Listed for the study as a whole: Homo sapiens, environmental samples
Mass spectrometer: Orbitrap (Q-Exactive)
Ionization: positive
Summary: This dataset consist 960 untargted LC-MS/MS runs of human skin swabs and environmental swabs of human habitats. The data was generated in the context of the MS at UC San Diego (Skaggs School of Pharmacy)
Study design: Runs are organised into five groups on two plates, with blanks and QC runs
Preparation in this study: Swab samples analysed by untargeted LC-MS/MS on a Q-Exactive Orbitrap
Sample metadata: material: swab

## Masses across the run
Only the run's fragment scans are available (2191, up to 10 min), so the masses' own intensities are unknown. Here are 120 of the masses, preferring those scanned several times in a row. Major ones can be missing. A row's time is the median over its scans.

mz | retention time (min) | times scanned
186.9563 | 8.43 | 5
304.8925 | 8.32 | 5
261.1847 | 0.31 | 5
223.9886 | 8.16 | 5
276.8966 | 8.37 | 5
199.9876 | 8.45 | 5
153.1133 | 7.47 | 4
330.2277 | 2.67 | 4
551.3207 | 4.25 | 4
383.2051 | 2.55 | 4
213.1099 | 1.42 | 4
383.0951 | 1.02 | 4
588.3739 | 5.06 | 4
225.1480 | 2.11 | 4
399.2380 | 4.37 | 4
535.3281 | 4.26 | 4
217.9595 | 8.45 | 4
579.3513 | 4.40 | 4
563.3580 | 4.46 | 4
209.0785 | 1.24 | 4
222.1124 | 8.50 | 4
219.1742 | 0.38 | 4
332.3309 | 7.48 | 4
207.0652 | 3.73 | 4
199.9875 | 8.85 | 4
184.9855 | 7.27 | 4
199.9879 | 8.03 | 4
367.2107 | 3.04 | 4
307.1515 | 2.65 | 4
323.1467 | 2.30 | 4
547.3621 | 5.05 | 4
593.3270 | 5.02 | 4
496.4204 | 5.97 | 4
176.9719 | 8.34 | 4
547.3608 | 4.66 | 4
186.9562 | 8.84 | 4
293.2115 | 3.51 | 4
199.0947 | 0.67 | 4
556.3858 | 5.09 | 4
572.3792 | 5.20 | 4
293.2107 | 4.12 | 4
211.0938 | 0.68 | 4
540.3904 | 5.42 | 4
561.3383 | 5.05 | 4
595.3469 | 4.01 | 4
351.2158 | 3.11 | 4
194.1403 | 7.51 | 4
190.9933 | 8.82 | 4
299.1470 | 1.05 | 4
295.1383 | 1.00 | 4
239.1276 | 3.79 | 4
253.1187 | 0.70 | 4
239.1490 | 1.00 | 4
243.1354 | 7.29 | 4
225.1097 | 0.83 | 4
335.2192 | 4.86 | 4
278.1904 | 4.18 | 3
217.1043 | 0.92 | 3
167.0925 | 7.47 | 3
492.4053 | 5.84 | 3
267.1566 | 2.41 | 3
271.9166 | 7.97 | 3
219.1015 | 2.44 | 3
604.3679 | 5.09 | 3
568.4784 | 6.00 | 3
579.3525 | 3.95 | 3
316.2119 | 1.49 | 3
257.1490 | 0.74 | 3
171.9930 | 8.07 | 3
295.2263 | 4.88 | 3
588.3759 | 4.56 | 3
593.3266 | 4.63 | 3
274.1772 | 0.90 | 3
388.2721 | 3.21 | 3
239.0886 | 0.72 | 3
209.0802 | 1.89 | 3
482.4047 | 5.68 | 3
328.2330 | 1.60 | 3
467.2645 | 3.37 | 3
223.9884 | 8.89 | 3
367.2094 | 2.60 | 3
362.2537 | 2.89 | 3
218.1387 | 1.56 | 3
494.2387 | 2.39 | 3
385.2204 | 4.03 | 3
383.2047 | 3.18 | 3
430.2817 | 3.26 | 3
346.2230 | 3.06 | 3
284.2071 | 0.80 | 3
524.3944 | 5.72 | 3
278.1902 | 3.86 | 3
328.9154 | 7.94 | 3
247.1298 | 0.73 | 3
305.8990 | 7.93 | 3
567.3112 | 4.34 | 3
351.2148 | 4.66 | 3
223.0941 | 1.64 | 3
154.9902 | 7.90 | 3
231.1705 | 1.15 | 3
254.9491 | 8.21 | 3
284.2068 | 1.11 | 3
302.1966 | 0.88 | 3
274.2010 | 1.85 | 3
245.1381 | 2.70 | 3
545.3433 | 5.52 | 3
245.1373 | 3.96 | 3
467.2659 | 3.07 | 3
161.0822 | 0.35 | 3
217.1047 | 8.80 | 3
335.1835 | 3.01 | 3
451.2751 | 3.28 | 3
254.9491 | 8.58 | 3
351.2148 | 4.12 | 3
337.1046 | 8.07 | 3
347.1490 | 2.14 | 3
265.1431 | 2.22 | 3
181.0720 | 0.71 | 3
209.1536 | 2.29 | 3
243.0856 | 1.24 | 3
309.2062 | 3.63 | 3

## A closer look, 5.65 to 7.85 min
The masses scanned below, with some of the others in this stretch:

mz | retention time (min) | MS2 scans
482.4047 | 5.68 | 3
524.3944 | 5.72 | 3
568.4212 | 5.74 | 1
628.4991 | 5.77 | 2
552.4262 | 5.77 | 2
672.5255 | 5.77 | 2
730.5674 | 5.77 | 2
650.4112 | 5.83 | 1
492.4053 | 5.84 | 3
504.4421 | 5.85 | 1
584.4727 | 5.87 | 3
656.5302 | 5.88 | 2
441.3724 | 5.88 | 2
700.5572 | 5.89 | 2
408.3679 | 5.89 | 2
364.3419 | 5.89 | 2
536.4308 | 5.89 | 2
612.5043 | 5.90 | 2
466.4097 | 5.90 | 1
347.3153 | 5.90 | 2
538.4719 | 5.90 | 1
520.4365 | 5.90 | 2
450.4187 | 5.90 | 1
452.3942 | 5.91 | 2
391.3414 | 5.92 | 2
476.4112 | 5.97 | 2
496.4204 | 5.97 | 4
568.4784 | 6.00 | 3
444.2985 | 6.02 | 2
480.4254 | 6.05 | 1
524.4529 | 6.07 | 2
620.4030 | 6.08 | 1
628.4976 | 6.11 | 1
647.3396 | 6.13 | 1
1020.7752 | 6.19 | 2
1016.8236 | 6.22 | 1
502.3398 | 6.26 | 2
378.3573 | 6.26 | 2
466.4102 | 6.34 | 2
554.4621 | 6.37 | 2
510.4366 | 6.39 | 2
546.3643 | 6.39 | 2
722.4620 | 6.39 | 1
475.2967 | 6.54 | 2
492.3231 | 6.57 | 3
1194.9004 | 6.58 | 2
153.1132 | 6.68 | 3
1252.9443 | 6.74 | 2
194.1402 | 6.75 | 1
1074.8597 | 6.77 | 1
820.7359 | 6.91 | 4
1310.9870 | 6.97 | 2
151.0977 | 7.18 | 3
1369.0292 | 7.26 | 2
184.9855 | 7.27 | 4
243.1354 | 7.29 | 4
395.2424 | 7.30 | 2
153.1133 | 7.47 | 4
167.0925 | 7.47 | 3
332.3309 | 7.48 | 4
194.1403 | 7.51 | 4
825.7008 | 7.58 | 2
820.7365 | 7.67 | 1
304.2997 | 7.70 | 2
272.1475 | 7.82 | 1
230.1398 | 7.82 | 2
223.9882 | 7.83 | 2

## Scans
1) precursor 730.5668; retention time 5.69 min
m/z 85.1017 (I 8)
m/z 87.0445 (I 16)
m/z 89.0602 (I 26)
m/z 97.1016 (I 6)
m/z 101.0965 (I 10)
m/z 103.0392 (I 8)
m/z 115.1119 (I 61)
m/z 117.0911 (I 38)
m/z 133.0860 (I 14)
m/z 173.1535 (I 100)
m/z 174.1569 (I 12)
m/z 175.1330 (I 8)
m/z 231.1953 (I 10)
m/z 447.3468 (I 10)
Tentatively CCCCCCCCCCCCCCCOCCOCCOCCOCCOCCOCCOCCOCCOCCOCCOCCO or a related isomer (C37H76O12, [M+NH4]+). Estimated probability 0.51. Class: Organooxygen compounds. This scan alone may not settle the call.
Candidates for C37H76O12 [M+NH4]+, with the chance of each: 0.33 CCCCCCCCCCCCCCCOCCOCCOCCOCCOCCOCCOCCOCCOCCOCCOCCO; 0.67 something else
Peaks: 85.1017 C6H13+; 87.0445 C4H7O2+; 89.0602 C4H9O2+; 97.1016 C7H13+; 101.0965 C6H13O+; 103.0392 C4H7O3+; 115.1119 C7H15O+; 117.0911 C6H13O2+; 133.0860 C6H13O3+; 173.1535 C10H21O2+; 175.1330 C9H19O3+; 231.1953 C13H27O3+

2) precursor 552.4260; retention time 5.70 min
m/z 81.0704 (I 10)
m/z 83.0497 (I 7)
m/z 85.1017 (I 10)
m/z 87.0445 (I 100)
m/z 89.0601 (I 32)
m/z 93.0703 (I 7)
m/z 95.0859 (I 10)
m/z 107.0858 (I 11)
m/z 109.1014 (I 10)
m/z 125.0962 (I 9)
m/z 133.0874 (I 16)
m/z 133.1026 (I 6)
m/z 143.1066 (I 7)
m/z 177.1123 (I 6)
Best ion formula, uncertain: C32H58NO6+. Estimated probability 0.57.
Peaks: 81.0704 C6H9+; 83.0497 C5H7O+; 85.1017 C6H13+; 87.0445 C4H7O2+; 93.0703 C7H9+; 95.0859 C7H11+; 107.0858 C8H11+; 109.1014 C8H13+; 143.1066 C8H15O2+

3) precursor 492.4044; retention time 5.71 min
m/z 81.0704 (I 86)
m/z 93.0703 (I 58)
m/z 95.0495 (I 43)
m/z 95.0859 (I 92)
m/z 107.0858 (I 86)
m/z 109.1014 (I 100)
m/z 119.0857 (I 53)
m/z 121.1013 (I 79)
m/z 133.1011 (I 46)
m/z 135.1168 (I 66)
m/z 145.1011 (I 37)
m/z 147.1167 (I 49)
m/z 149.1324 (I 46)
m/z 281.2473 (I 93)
Likely formula C30H50O4 ([M+NH4]+, ion C30H54NO4+). Estimated probability 0.79. Class: Prenol lipids.
Candidates for C30H50O4 [M+NH4]+, with the chance of each: 0.34 eichlerianic acid, C=C(C)C1CCC2(C)C(CCC3C(C4(C)CCC(C(C)(C)O)O4)CCC32C)C1(C)CCC(=O)O; 0.05 CC(C)=CCCC(C)=CCCC(C)=CCCC=C(C)CC=CC1(C)CCC(C(C)(C)OO)OO1; 0.05 C=C(C)C(=O)CCC(C)(O)C1CCC2(C)C1C(O)CC1C3(C)CCC(O)C(C)(C)C3CCC12C; 0.56 something else
Peaks: 81.0704 C6H9+; 93.0703 C7H9+; 95.0495 C6H7O+; 95.0859 C7H11+; 107.0858 C8H11+; 109.1014 C8H13+; 119.0857 C9H11+; 133.1011 C10H13+; 135.1168 C10H15+; 145.1011 C11H13+; 147.1167 C11H15+; 149.1324 C11H17+; 281.2473 C18H33O2+

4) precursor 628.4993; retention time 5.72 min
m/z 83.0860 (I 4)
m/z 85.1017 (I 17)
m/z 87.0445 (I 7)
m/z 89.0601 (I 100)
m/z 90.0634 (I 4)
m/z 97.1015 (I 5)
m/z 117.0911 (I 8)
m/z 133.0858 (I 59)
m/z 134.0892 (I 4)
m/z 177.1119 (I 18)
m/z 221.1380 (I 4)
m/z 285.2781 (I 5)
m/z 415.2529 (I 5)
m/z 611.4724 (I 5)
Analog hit: Polidocanol | CCCCCCCCCCCCOCCOCCOCCOCCOCCOCCOCCOCCOCCO | [M+NH4]+ | delta +28.0313 | +C2H4. 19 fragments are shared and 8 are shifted. Ion C32H70NO10+, neutral C32H66O10. Reads as C2H4 more (chain two carbons longer, or two methyls). The scaffold is a hypothesis.
Peaks: 83.0860 C6H11+; 85.1017 C6H13+; 87.0445 C4H7O2+; 89.0601 C4H9O2+; 97.1015 C7H13+; 117.0911 C6H13O2+; 133.0858 C6H13O3+; 177.1119 C8H17O4+; 221.1380 C10H21O5+; 285.2781 C18H37O2+; 415.2529 C18H39O10+; 611.4724 C32H67O10+ loss of NH3

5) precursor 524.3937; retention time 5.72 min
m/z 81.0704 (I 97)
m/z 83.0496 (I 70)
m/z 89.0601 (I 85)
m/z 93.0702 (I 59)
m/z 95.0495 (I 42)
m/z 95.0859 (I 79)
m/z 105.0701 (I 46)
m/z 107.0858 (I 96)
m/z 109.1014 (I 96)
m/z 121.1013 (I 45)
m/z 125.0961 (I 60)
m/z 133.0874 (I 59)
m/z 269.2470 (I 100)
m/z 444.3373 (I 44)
Likely formula C30H50O6 ([M+NH4]+, ion C30H54NO6+). Estimated probability 0.81.
Peaks: 81.0704 C6H9+; 83.0496 C5H7O+; 93.0702 C7H9+; 95.0495 C6H7O+; 95.0859 C7H11+; 105.0701 C8H9+; 107.0858 C8H11+; 109.1014 C8H13+; 269.2470 C17H33O2+

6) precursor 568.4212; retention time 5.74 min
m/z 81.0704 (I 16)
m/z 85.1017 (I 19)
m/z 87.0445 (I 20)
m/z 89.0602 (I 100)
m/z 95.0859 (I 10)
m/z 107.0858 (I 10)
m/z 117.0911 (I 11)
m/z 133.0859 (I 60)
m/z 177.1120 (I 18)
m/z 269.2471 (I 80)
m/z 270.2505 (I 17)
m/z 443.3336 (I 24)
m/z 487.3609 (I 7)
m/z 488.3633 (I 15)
Best ion formula, uncertain: C32H58NO7+. Estimated probability 0.83.
Peaks: 81.0704 C6H9+; 85.1017 C6H13+; 87.0445 C4H7O2+; 95.0859 C7H11+; 107.0858 C8H11+; 117.0911 C6H13O2+; 269.2471 C17H33O2+

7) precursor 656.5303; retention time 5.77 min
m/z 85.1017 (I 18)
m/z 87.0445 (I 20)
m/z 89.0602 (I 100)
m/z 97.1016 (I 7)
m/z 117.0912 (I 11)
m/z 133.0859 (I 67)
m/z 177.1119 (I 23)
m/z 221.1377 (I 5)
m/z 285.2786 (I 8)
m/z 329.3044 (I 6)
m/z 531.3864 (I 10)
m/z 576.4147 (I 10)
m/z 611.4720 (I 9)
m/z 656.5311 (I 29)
Likely formula C34H70O10 ([M+NH4]+, ion C34H74NO10+). Estimated probability 0.92. Class: Organooxygen compounds.
Candidates for C34H70O10 [M+NH4]+, with the chance of each: 0.46 CCCCCCCCCCCCCCCCOCCOCCOCCOCCOCCOCCOCCOCCOCCO; 0.54 something else
Peaks: 85.1017 C6H13+; 87.0445 C4H7O2+; 97.1016 C7H13+; 117.0912 C6H13O2+; 285.2786 C18H37O2+; 329.3044 C20H41O3+; 611.4720 C32H67O10+ loss of C2H7N; 656.5311 C34H74NO10+ (precursor)

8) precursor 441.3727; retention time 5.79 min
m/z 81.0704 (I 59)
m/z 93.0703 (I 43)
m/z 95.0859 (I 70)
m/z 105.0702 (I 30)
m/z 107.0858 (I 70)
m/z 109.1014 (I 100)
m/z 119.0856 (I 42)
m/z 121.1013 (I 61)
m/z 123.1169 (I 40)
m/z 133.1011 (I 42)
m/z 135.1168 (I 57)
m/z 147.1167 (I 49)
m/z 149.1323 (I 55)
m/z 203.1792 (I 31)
The ion is C30H49O2+. Estimated probability 1.00. Class: Prenol lipids.
Peaks: 81.0704 C6H9+; 93.0703 C7H9+; 95.0859 C7H11+; 105.0702 C8H9+; 107.0858 C8H11+; 109.1014 C8H13+; 119.0856 C9H11+; 123.1169 C9H15+; 133.1011 C10H13+; 135.1168 C10H15+; 147.1167 C11H15+; 149.1323 C11H17+; 203.1792 C15H23+

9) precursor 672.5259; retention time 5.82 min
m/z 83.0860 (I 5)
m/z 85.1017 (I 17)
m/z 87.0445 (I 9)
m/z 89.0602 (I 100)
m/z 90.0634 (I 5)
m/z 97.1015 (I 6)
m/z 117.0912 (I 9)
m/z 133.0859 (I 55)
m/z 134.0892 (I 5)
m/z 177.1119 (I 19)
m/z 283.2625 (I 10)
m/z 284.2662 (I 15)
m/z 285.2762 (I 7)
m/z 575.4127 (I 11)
Likely formula C34H70O11 ([M+NH4]+, ion C34H74NO11+). Estimated probability 0.97. Class: Organooxygen compounds.
Candidates for C34H70O11 [M+NH4]+, with the chance of each: 0.50 CCCCCCCCCCCCCCOCCOCCOCCOCCOCCOCCOCCOCCOCCOCCO; 0.50 something else
Peaks: 83.0860 C6H11+; 85.1017 C6H13+; 87.0445 C4H7O2+; 89.0602 C4H9O2+; 97.1015 C7H13+; 117.0912 C6H13O2+; 133.0859 C6H13O3+; 177.1119 C8H17O4+; 283.2625 C18H35O2+

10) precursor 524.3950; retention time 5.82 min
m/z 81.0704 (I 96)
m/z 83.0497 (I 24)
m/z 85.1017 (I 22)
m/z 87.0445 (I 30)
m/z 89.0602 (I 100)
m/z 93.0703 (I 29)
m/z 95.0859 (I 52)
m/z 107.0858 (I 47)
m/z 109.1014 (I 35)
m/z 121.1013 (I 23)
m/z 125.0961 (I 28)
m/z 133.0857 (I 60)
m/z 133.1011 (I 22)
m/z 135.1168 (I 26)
Best ion formula, uncertain: C30H54NO6+. Estimated probability 0.81.
Peaks: 81.0704 C6H9+; 83.0497 C5H7O+; 85.1017 C6H13+; 87.0445 C4H7O2+; 93.0703 C7H9+; 95.0859 C7H11+; 107.0858 C8H11+; 109.1014 C8H13+; 133.1011 C10H13+; 135.1168 C10H15+

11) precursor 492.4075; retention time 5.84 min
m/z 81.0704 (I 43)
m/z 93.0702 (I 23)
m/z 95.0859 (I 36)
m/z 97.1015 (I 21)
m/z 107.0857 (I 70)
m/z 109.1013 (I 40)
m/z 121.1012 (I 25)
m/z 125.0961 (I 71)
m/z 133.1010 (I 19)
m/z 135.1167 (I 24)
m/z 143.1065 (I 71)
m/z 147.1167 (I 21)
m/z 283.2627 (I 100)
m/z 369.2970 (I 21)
Likely formula C30H50O4 ([M+NH4]+, ion C30H54NO4+). Estimated probability 0.96.
Candidates for C30H50O4 [M+NH4]+, with the chance of each: 0.25 eichlerianic acid, C=C(C)C1CCC2(C)C(CCC3C(C4(C)CCC(C(C)(C)O)O4)CCC32C)C1(C)CCC(=O)O; 0.04 (3alphaOH,20S,24S)-3,19:20,24-Diepoxydammarane-3,25-diol, CC(C)(O)C1CCC(C)(C2CCC3(C)C2CCC2C45CCC(O)(OC4)C(C)(C)C5CCC23C)O1; 0.71 something else
Peaks: 81.0704 C6H9+; 93.0702 C7H9+; 95.0859 C7H11+; 97.1015 C7H13+; 107.0857 C8H11+; 109.1013 C8H13+; 133.1010 C10H13+; 135.1167 C10H15+; 143.1065 C8H15O2+; 147.1167 C11H15+; 283.2627 C18H35O2+

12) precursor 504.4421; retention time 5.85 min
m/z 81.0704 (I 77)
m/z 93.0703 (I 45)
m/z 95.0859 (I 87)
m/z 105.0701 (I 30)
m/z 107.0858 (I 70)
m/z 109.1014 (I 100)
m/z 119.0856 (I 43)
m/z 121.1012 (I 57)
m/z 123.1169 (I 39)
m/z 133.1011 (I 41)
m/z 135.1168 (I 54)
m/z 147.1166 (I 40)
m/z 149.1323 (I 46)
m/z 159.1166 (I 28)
Likely formula C32H54O3 ([M+NH4]+, ion C32H58NO3+). Estimated probability 0.79.
Peaks: 81.0704 C6H9+; 93.0703 C7H9+; 95.0859 C7H11+; 105.0701 C8H9+; 107.0858 C8H11+; 109.1014 C8H13+; 119.0856 C9H11+; 123.1169 C9H15+; 133.1011 C10H13+; 135.1168 C10H15+; 147.1166 C11H15+; 149.1323 C11H17+; 159.1166 C12H15+

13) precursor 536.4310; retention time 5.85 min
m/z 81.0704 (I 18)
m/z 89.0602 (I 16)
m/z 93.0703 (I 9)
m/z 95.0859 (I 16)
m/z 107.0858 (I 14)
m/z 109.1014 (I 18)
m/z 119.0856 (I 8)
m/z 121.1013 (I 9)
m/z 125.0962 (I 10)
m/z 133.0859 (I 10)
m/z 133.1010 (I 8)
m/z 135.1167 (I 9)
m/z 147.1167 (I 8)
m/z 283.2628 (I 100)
The ion is C32H58NO5+. Estimated probability 0.95.
Peaks: 81.0704 C6H9+; 93.0703 C7H9+; 95.0859 C7H11+; 107.0858 C8H11+; 109.1014 C8H13+; 119.0856 C9H11+; 133.1010 C10H13+; 135.1167 C10H15+; 147.1167 C11H15+; 283.2628 C18H35O2+

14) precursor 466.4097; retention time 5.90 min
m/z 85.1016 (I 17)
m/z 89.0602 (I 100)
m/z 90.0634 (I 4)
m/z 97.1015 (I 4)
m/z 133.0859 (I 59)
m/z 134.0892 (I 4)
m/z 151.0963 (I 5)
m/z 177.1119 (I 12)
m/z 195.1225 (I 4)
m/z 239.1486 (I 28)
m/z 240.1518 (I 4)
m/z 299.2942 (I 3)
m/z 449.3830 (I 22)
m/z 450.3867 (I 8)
Tentatively CCCCCCCCCCCCCCCOCCOCCOCCOCCOCCO or a related isomer (C25H52O6, [M+NH4]+). Estimated probability 0.54. Class: Organooxygen compounds.
Peaks: 85.1016 C6H13+; 97.1015 C7H13+; 151.0963 C6H15O4+; 239.1486 C10H23O6+; 449.3830 C25H53O6+ loss of NH3

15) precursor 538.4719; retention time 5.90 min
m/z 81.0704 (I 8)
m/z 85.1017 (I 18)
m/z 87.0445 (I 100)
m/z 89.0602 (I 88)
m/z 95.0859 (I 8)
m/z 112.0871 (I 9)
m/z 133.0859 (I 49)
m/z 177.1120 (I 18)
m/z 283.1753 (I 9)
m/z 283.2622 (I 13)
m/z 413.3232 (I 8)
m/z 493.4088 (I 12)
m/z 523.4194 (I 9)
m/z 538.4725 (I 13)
Fragments with one fitting formula: 133.0859 C6H13O3+, 112.0871 C5H10N3+, 95.0859 C7H11+, 89.0602 C4H9O2+, 87.0445 C4H7O2+, 85.1017 C6H13+, 81.0704 C6H9+. Commonly read as 133.0859 (polyethylene glycol unit), 89.0602 (polyethylene glycol unit), though other structures fit. No formula scored well. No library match.

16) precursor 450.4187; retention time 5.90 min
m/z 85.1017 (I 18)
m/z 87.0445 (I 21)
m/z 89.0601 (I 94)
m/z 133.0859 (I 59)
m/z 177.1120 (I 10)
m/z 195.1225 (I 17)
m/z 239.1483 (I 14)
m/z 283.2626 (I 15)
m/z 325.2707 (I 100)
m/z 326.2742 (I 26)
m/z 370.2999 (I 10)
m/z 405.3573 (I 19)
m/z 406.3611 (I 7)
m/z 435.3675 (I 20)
Fragments with one fitting formula: 133.0859 C6H13O3+, 89.0601 C4H9O2+, 87.0445 C4H7O2+, 85.1017 C6H13+. Commonly read as 133.0859 (polyethylene glycol unit), 89.0601 (polyethylene glycol unit), though other structures fit. No formula scored well. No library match.

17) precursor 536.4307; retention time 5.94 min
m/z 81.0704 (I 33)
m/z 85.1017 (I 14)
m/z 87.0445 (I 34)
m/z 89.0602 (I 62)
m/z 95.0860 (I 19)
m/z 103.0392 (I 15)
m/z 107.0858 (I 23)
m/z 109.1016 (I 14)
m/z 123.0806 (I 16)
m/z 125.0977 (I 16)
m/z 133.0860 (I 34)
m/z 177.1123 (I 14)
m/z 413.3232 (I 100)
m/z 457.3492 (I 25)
Likely formula C32H54O5 ([M+NH4]+, ion C32H58NO5+). This scan alone may not settle the call. Estimated probability 0.77.
Peaks: 81.0704 C6H9+; 85.1017 C6H13+; 87.0445 C4H7O2+; 95.0860 C7H11+; 103.0392 C4H7O3+; 107.0858 C8H11+; 109.1016 C8H13+

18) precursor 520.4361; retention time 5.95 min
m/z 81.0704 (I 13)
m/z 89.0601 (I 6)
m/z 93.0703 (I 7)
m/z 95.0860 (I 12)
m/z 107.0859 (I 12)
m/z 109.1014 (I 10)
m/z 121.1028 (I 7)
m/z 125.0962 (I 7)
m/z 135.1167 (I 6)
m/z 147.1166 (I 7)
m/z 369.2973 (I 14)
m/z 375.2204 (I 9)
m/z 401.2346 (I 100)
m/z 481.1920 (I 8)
Best ion formula, uncertain: C32H58NO4+. Much of the strong signal is not assigned to this ion.

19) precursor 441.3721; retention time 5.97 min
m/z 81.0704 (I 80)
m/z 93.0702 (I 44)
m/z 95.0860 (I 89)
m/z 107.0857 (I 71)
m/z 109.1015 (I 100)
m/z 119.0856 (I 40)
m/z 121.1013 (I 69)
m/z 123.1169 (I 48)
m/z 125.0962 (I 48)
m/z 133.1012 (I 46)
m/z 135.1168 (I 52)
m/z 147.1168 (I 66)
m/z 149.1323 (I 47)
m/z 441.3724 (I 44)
The ion is C30H49O2+. Estimated probability 1.00. Class: Prenol lipids.
Candidates for C30H48O2 [M+H]+, with the chance of each: 0.08 allobetulone, CC1(C)CCC23CCC4(C)C(CCC5C6(C)CCC(=O)C(C)(C)C6CCC54C)C2C1OC3; 0.04 Betulinaldehyde, C=C(C)C1CCC2(C=O)CCC3(C)C(CCC4C5(C)CCC(O)C(C)(C)C5CCC43C)C12; 0.04 CC1(C)CCC23CCC4(C)C(CCC5C6(C)C(=O)CCC(C)(C)C6CCC54C)C2C1OC3; 0.03 C=C(C=O)C1CCC2(C)CCC3(C)C(CCC4C5(C)CCC(O)C(C)(C)C5CCC43C)C12; 0.81 something else
Peaks: 81.0704 C6H9+; 93.0702 C7H9+; 95.0860 C7H11+; 107.0857 C8H11+; 109.1015 C8H13+; 119.0856 C9H11+; 123.1169 C9H15+; 133.1012 C10H13+; 135.1168 C10H15+; 147.1168 C11H15+; 149.1323 C11H17+; 441.3724 C30H49O2+ (precursor)

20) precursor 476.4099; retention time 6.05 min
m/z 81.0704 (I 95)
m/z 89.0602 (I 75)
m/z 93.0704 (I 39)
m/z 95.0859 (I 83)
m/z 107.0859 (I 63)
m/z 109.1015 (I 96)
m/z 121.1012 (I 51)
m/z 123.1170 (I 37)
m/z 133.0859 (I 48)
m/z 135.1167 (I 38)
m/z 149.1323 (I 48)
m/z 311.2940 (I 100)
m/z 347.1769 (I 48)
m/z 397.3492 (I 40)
Likely formula C30H50O3 ([M+NH4]+, ion C30H54NO3+). Estimated probability 0.86.
Peaks: 81.0704 C6H9+; 93.0704 C7H9+; 95.0859 C7H11+; 107.0859 C8H11+; 109.1015 C8H13+; 123.1170 C9H15+; 135.1167 C10H15+; 149.1323 C11H17+; 311.2940 C20H39O2+

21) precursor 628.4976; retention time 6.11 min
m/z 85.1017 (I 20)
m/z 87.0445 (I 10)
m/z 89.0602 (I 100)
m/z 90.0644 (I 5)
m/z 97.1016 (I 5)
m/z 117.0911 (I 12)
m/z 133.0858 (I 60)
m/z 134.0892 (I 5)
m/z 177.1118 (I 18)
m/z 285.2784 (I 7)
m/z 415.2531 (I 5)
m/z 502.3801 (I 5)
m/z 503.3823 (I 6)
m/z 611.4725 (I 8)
The ion is C32H70NO10+. Estimated probability 0.96. Class: Organooxygen compounds.
Peaks: 85.1017 C6H13+; 87.0445 C4H7O2+; 89.0602 C4H9O2+; 97.1016 C7H13+; 117.0911 C6H13O2+; 133.0858 C6H13O3+; 177.1118 C8H17O4+; 285.2784 C18H37O2+; 415.2531 C18H39O10+; 611.4725 C32H67O10+ loss of NH3

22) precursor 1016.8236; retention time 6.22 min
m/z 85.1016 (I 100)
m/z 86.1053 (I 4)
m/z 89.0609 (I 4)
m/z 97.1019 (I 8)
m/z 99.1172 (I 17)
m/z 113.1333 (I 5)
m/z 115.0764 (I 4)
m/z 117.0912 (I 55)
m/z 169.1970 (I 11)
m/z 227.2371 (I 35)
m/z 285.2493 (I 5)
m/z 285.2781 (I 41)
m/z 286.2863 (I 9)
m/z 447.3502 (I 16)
Fragments with one fitting formula: 117.0912 C6H13O2+, 99.1172 C7H15+, 85.1016 C6H13+. No formula scored well. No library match.

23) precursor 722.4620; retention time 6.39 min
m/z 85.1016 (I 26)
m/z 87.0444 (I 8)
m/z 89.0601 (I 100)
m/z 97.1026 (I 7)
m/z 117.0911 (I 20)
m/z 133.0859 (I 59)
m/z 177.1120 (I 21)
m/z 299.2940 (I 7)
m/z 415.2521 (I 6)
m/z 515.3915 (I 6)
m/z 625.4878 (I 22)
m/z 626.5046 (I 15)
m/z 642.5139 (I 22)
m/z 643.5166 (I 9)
Fragments with one fitting formula: 133.0859 C6H13O3+, 117.0911 C6H13O2+, 89.0601 C4H9O2+, 87.0444 C4H7O2+, 85.1016 C6H13+. Commonly read as 133.0859 (polyethylene glycol unit), 89.0601 (polyethylene glycol unit), though other structures fit. No formula scored well. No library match.

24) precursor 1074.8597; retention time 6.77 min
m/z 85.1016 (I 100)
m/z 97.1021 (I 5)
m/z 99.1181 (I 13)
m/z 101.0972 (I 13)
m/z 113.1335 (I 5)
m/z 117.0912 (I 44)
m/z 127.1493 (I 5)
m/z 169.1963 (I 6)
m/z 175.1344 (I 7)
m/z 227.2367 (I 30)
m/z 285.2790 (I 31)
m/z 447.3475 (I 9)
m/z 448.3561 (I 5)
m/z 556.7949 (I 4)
Fragments with one fitting formula: 117.0912 C6H13O2+, 85.1016 C6H13+. No formula scored well. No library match.

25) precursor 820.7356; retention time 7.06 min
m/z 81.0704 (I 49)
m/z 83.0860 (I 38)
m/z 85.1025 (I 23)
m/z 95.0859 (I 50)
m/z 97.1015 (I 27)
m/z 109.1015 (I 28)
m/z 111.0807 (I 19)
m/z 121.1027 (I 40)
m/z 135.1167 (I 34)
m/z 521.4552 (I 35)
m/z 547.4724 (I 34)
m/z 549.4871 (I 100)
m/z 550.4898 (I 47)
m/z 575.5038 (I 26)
triacylglycerol; TG 48:2; C51H94O6; [M+NH4]+. Sum composition; the individual chains are not resolved.
Peaks: 81.0704 C6H9+; 83.0860 C6H11+; 95.0859 C7H11+; 97.1015 C7H13+; 109.1015 C8H13+; 111.0807 C7H11O+; 135.1167 C10H15+; 521.4552 C33H61O4+; 547.4724 C35H63O4+; 549.4871 C35H65O4+; 575.5038 C37H67O4+

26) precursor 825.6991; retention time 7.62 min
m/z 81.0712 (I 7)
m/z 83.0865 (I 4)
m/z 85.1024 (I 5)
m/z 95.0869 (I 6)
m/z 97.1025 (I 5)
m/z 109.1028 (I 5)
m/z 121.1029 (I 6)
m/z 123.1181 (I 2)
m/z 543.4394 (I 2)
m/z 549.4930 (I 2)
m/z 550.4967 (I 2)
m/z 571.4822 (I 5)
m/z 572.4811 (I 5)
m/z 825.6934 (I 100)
Best ion formula, uncertain: C53H93O6+. This scan alone may not settle the call.

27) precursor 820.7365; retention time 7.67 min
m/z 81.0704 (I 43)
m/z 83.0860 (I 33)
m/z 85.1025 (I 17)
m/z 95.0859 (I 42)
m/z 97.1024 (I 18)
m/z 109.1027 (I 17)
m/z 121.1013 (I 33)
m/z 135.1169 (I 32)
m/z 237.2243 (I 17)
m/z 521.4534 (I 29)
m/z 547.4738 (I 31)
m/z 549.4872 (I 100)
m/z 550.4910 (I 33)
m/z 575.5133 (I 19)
[M+NH4]+ of TG 48:2, C51H94O6 (rule-based lipid annotation). Sum composition; the individual chains are not resolved.
Peaks: 81.0704 C6H9+; 83.0860 C6H11+; 95.0859 C7H11+; 135.1169 C10H15+; 547.4738 C35H63O4+; 549.4872 C35H65O4+

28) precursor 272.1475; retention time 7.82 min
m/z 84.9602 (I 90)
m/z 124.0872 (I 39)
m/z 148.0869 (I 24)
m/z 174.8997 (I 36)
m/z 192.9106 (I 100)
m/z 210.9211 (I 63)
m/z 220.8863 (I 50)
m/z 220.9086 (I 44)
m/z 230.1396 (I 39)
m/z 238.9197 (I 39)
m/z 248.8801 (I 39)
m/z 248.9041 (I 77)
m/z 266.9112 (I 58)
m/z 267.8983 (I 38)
Fragments with one fitting formula: 148.0869 C8H10N3+, 124.0872 C6H10N3+. No formula scored well. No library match.

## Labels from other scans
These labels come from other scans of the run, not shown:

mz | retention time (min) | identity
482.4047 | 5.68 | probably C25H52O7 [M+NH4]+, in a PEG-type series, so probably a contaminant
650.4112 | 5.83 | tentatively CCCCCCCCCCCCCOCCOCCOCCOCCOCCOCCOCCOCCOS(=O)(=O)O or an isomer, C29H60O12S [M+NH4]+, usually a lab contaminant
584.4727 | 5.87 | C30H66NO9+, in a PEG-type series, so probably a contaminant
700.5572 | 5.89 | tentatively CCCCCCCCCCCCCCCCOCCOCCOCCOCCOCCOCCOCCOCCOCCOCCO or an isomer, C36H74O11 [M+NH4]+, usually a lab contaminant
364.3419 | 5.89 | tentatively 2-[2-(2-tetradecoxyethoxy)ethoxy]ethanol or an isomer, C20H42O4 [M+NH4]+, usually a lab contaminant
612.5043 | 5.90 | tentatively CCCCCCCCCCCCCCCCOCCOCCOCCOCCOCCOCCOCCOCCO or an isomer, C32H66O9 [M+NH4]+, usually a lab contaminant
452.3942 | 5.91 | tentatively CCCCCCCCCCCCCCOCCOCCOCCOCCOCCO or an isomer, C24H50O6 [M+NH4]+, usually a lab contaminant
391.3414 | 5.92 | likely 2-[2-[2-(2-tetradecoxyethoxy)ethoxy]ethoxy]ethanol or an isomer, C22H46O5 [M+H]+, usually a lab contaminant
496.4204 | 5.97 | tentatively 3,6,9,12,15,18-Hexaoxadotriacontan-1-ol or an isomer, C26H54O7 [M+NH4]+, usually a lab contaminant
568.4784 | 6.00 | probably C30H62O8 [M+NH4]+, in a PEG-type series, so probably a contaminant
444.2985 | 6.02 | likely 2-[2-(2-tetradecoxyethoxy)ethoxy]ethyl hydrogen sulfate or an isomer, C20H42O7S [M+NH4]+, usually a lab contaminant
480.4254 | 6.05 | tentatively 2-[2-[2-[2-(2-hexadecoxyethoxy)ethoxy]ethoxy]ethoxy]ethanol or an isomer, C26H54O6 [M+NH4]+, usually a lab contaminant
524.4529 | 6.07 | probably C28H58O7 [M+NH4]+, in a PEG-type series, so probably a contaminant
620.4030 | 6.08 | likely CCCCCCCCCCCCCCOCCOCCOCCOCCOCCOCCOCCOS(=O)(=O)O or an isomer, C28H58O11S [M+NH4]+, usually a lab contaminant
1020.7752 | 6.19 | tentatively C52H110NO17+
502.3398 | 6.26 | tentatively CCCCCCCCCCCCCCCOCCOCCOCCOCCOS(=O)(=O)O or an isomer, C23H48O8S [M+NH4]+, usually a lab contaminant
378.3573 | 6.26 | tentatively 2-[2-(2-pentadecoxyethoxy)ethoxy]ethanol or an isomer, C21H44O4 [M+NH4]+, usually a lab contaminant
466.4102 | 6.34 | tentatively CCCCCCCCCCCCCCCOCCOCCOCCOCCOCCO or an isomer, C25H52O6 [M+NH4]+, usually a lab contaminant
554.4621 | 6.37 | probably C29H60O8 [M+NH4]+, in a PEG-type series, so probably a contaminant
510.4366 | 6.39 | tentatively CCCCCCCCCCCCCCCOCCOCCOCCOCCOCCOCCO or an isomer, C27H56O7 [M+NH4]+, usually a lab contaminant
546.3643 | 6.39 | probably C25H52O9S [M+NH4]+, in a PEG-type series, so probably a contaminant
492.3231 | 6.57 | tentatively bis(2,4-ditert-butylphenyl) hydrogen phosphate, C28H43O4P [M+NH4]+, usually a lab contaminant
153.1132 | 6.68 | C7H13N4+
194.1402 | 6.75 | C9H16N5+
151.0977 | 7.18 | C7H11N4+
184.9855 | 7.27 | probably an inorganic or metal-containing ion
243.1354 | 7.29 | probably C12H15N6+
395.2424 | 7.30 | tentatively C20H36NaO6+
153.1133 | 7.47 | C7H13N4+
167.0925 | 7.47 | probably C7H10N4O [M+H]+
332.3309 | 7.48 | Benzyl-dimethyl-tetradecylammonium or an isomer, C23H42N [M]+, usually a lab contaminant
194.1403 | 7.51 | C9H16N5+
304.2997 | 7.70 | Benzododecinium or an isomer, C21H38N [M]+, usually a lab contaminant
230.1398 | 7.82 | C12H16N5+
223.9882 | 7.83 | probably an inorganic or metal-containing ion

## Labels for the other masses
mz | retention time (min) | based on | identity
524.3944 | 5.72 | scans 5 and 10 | probably C30H50O6 [M+NH4]+
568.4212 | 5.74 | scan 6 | tentatively C32H58NO7+
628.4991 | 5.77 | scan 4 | probably C32H66O10 [M+NH4]+, in a PEG-type series, so probably a contaminant
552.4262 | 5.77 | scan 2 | tentatively C32H58NO6+
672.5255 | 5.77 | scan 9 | probably C34H70O11 [M+NH4]+, in a PEG-type series, so probably a contaminant
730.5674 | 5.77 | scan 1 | tentatively CCCCCCCCCCCCCCCOCCOCCOCCOCCOCCOCCOCCOCCOCCOCCOCCO or an isomer, C37H76O12 [M+NH4]+, usually a lab contaminant
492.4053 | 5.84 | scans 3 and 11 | probably C30H50O4 [M+NH4]+
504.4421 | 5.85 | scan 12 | probably C32H54O3 [M+NH4]+
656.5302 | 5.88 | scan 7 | probably C34H70O10 [M+NH4]+, in a PEG-type series, so probably a contaminant
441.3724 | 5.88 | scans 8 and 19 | C30H49O2+
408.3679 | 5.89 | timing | probably [M+NH4]+ of the molecule that gives 391.3414 (C22H46O5), usually a lab contaminant
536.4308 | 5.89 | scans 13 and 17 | probably C32H54O5 [M+NH4]+
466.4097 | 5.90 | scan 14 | tentatively CCCCCCCCCCCCCCCOCCOCCOCCOCCOCCO or an isomer, C25H52O6 [M+NH4]+, usually a lab contaminant
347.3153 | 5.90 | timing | probably [M+H]+ of the molecule that gives 364.3419 (tentatively 2-[2-(2-tetradecoxyethoxy)ethoxy]ethanol or an isomer), usually a lab contaminant
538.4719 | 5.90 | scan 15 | unassigned
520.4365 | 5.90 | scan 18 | tentatively C32H58NO4+ (the spectrum may be mixed)
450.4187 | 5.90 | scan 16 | unassigned
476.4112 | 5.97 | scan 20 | probably C30H50O3 [M+NH4]+
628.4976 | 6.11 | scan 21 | C32H70NO10+, in a PEG-type series, so probably a contaminant
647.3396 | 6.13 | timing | probably [M+2Na-H]+ of the molecule that gives 620.4030 (C28H58O11S), usually a lab contaminant
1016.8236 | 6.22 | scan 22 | unassigned
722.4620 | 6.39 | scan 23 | unassigned
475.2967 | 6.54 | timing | probably [M+H]+ of the molecule that gives 492.3231 (C28H43O4P), usually a lab contaminant
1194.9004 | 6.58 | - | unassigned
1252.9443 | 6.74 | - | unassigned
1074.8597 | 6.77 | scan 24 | unassigned
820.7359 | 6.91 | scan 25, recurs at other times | TG 48:2, C51H94O6 [M+NH4]+ (perhaps background, or a peak's tail)
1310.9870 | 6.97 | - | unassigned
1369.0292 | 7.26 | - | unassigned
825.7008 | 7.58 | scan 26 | tentatively C53H93O6+
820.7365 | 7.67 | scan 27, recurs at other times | TG 48:2, C51H94O6 [M+NH4]+ (perhaps background, or a peak's tail)
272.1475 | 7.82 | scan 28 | unassigned

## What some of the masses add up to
- At 5.89 min, 2 masses probably come from one molecule, tentatively 2-[2-(2-tetradecoxyethoxy)ethoxy]ethanol or an isomer (C20H42O4), usually a lab contaminant: 364.3419 [M+NH4]+ and 347.3153 [M+H]+.
- At 5.92 min, 2 masses probably come from one molecule, likely 2-[2-[2-(2-tetradecoxyethoxy)ethoxy]ethoxy]ethanol or an isomer (C22H46O5), usually a lab contaminant: 391.3414 [M+H]+ and 408.3679 [M+NH4]+.
- At 6.08 min, 2 masses probably come from one molecule, likely CCCCCCCCCCCCCCOCCOCCOCCOCCOCCOCCOCCOS(=O)(=O)O or an isomer (C28H58O11S), usually a lab contaminant: 620.4030 [M+NH4]+ and 647.3396 [M+2Na-H]+.
- At 6.57 min, 2 masses probably come from one molecule, tentatively bis(2,4-ditert-butylphenyl) hydrogen phosphate (C28H43O4P), usually a lab contaminant: 492.3231 [M+NH4]+ and 475.2967 [M+H]+.